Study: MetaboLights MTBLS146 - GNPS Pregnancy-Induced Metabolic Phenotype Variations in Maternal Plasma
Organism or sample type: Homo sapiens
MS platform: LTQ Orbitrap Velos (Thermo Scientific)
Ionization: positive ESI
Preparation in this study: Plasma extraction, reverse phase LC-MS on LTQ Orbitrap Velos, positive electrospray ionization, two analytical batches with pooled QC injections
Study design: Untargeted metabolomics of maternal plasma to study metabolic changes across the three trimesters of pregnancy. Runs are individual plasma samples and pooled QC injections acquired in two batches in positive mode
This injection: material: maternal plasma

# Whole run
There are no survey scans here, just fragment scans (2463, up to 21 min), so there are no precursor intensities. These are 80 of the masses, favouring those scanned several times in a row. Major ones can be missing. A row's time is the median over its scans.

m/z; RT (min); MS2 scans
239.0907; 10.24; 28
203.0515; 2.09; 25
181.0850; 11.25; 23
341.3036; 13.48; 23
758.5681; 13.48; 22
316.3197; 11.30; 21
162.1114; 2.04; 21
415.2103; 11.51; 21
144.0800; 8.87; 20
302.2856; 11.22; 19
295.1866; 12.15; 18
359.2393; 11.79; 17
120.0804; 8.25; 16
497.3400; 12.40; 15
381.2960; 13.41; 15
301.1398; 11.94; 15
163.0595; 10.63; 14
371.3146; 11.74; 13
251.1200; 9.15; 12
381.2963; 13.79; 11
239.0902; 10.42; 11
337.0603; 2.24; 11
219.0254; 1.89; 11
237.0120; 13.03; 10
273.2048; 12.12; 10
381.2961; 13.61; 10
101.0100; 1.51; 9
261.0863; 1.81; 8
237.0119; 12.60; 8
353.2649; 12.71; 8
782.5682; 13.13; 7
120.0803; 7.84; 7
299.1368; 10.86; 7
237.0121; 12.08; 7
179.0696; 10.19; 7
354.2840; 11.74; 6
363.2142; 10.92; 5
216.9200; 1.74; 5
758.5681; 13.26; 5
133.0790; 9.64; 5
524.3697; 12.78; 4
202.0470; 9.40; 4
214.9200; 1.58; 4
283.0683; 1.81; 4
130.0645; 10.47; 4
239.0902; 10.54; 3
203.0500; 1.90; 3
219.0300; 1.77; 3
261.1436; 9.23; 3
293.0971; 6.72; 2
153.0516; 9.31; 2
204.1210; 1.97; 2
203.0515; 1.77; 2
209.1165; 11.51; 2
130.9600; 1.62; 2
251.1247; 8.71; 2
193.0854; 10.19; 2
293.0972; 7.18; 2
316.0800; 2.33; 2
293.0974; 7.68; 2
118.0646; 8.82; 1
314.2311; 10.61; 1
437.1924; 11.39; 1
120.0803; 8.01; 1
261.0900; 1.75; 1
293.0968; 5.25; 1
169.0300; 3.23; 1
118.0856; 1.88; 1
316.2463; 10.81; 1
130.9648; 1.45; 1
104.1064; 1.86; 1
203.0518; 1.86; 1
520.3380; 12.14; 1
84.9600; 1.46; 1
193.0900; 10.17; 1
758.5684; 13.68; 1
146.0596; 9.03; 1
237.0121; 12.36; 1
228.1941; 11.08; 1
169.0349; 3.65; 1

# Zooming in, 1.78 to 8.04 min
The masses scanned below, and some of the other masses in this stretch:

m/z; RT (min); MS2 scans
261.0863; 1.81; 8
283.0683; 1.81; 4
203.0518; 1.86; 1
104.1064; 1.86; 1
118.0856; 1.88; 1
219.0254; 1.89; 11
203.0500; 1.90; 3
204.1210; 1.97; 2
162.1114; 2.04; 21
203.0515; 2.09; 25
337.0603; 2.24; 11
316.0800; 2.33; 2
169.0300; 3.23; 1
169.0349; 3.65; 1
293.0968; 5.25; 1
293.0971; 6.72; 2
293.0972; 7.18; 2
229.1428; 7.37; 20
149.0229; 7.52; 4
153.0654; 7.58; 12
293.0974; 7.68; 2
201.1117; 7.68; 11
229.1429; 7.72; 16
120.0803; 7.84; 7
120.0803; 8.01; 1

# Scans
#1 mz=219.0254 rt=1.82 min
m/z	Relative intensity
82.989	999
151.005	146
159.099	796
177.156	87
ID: Likely inorganic or metal-containing ion. A better scan would help confirm this.

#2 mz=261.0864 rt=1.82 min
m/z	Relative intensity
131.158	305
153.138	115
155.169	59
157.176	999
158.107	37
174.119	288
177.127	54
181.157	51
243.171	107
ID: Composition C8H18N2NaO4S+; not identified further. A better scan would help confirm this. Some main peaks are unassigned, so the spectrum may be mixed.

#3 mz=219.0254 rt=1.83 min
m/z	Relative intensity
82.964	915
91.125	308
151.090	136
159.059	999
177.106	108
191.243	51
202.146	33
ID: Likely inorganic or metal-containing ion. A better scan would help confirm this.

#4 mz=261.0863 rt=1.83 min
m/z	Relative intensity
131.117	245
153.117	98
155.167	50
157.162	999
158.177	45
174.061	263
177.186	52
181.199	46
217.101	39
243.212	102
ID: Composition C8H18N2NaO4S+; not identified further. A better scan would help confirm this. Some main peaks are unassigned, so the spectrum may be mixed.

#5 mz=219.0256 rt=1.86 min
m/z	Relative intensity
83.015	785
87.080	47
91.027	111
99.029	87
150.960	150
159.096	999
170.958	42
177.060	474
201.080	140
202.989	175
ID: Likely inorganic or metal-containing ion. A better scan would help confirm this.

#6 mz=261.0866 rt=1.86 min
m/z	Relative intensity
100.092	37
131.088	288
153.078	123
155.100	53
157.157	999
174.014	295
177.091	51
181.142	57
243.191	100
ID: Composition C8H18N2NaO4S+; not identified further. A better scan would help confirm this. Some main peaks are unassigned, so the spectrum may be mixed.

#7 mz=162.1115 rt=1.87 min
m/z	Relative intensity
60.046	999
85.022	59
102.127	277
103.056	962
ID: Best ion formula, uncertain: C7H16NO3+. A better scan would help confirm this.
Assigned peaks:
60.046 C2H6NO+

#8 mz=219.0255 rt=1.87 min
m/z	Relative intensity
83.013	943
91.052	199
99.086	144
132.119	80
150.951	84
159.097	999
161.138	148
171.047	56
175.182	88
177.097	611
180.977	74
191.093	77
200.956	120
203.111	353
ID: Likely inorganic or metal-containing ion. A better scan would help confirm this.

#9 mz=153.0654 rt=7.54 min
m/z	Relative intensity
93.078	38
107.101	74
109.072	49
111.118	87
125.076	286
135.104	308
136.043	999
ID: Best ion formula, uncertain: C7H9N2O2+. A better scan would help confirm this. Some main peaks are unassigned, so the spectrum may be mixed.

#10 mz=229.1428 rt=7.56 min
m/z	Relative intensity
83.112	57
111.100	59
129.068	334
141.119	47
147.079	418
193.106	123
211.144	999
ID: Best ion formula, uncertain: C12H21O4+. A better scan would help confirm this. Some main peaks are unassigned, so the spectrum may be mixed.

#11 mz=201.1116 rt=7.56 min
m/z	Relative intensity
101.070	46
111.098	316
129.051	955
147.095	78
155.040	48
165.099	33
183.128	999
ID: Best ion formula, uncertain: C10H17O4+. A better scan would help confirm this. Some main peaks are unassigned, so the spectrum may be mixed.

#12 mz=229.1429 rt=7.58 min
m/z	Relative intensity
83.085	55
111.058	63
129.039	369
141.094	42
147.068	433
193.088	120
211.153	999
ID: Best ion formula, uncertain: C12H21O4+. A better scan would help confirm this. Some main peaks are unassigned, so the spectrum may be mixed.

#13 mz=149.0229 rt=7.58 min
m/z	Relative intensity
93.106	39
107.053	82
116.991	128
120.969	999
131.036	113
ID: Likely inorganic or metal-containing ion.

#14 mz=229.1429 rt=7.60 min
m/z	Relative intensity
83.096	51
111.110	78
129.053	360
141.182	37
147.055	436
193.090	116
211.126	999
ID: Best ion formula, uncertain: C12H21O4+. A better scan would help confirm this. Some main peaks are unassigned, so the spectrum may be mixed.

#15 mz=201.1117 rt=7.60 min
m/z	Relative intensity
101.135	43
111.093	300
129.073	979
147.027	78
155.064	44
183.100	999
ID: Best ion formula, uncertain: C10H17O4+. A better scan would help confirm this. Some main peaks are unassigned, so the spectrum may be mixed.

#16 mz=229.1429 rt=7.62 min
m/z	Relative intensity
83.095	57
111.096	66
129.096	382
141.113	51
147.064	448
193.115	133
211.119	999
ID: Best ion formula, uncertain: C12H21O4+. A better scan would help confirm this. Some main peaks are unassigned, so the spectrum may be mixed.

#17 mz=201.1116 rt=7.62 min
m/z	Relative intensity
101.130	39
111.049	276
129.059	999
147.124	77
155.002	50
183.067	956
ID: Best ion formula, uncertain: C10H17O4+. Some main peaks are unassigned, so the spectrum may be mixed.

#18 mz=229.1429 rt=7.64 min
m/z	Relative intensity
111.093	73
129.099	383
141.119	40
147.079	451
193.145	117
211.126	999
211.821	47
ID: Best ion formula, uncertain: C12H21O4+. A better scan would help confirm this. Some main peaks are unassigned, so the spectrum may be mixed.

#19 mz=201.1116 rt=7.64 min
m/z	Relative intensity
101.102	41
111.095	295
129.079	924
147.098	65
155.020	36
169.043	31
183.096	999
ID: Best ion formula, uncertain: C10H17O4+. A better scan would help confirm this. Some main peaks are unassigned, so the spectrum may be mixed.

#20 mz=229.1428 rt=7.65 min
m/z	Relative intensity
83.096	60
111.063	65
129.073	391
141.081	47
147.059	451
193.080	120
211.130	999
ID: Best ion formula, uncertain: C12H21O4+. A better scan would help confirm this.

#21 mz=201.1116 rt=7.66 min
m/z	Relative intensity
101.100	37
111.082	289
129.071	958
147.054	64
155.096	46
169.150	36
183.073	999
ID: Best ion formula, uncertain: C10H17O4+. A better scan would help confirm this.
Assigned peaks:
111.082 C7H11O+
129.071 C10H9+

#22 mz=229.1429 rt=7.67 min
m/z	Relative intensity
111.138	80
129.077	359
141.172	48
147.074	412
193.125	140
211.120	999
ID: Composition C12H21O4+; not identified further. A better scan would help confirm this. Some main peaks are unassigned, so the spectrum may be mixed.

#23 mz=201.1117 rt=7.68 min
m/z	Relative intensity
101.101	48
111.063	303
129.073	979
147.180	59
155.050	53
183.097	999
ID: Best ion formula, uncertain: C10H17O4+. A better scan would help confirm this. Some main peaks are unassigned, so the spectrum may be mixed.

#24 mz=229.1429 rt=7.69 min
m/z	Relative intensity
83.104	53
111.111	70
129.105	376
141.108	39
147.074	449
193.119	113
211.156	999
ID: Best ion formula, uncertain: C12H21O4+. A better scan would help confirm this. Some main peaks are unassigned, so the spectrum may be mixed.

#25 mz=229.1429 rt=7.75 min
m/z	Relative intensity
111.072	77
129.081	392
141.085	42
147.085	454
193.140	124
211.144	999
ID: Best ion formula, uncertain: C12H21O4+. A better scan would help confirm this. Some main peaks are unassigned, so the spectrum may be mixed.

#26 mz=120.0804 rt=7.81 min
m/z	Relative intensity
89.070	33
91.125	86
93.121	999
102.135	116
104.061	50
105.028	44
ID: Composition C8H10N+; not identified further. A better scan would help confirm this. Some main peaks are unassigned, so the spectrum may be mixed.

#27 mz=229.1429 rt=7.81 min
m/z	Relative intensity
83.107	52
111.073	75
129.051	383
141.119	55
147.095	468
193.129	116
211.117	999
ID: Best ion formula, uncertain: C12H21O4+. A better scan would help confirm this. Some main peaks are unassigned, so the spectrum may be mixed.

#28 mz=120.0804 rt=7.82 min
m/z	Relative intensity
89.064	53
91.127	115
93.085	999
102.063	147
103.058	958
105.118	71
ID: Composition C8H10N+; not identified further. A better scan would help confirm this. Some main peaks are unassigned, so the spectrum may be mixed.

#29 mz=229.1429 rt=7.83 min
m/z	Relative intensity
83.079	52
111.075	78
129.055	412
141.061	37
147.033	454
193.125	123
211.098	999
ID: Best ion formula, uncertain: C12H21O4+. A better scan would help confirm this. Some main peaks are unassigned, so the spectrum may be mixed.

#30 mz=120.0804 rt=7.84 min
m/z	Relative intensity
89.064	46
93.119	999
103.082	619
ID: Best ion formula, uncertain: C8H10N+. A better scan would help confirm this. Some main peaks are unassigned, so the spectrum may be mixed.

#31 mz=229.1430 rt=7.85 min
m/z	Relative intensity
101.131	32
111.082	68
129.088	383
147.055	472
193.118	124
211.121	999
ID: Composition C12H21O4+; not identified further. A better scan would help confirm this. Some main peaks are unassigned, so the spectrum may be mixed.

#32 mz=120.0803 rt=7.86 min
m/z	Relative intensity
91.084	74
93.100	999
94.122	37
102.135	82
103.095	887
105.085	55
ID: Best ion formula, uncertain: C8H10N+. A better scan would help confirm this. Some main peaks are unassigned, so the spectrum may be mixed.

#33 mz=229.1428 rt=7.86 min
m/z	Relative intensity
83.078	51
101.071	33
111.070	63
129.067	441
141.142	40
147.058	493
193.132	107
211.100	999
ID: Composition C12H21O4+; not identified further. A better scan would help confirm this. Some main peaks are unassigned, so the spectrum may be mixed.

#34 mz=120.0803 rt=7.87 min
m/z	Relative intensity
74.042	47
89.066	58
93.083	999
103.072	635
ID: Best ion formula, uncertain: C8H10N+. A better scan would help confirm this. Some main peaks are unassigned, so the spectrum may be mixed.

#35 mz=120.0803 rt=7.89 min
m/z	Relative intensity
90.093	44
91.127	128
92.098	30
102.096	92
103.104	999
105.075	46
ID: Best ion formula, uncertain: C8H10N+. A better scan would help confirm this. Some main peaks are unassigned, so the spectrum may be mixed.

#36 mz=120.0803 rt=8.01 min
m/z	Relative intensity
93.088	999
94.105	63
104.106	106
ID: Best ion formula, uncertain: C8H10N+. A better scan would help confirm this. Some main peaks are unassigned, so the spectrum may be mixed.

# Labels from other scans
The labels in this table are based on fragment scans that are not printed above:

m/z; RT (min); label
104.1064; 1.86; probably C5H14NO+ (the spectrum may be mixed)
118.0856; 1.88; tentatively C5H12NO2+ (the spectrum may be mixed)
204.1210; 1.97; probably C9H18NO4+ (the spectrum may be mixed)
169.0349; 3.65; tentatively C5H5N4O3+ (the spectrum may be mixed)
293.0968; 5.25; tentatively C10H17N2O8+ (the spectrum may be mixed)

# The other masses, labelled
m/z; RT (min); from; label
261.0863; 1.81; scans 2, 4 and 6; probably C8H18N2NaO4S+ (the spectrum may be mixed)
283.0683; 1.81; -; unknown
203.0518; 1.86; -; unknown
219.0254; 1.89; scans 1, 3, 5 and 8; probably an inorganic or metal-containing ion
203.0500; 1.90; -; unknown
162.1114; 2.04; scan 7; tentatively C7H16NO3+
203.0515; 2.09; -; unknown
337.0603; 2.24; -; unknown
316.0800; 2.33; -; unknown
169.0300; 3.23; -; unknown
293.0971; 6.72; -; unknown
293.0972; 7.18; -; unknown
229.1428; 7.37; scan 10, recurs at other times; tentatively C12H21O4+ (the spectrum may be mixed) (perhaps background, or a peak's tail)
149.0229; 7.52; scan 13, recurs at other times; probably an inorganic or metal-containing ion (perhaps background, or a peak's tail)
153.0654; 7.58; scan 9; tentatively C7H9N2O2+ (the spectrum may be mixed)
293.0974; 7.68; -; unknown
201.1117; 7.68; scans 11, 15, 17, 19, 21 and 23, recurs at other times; tentatively C10H17O4+ (the spectrum may be mixed) (perhaps background, or a peak's tail)
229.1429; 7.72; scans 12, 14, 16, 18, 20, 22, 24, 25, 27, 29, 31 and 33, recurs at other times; tentatively C12H21O4+ (the spectrum may be mixed) (perhaps background, or a peak's tail)
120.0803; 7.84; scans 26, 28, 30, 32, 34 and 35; probably C8H10N+ (the spectrum may be mixed)
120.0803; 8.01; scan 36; tentatively C8H10N+ (the spectrum may be mixed)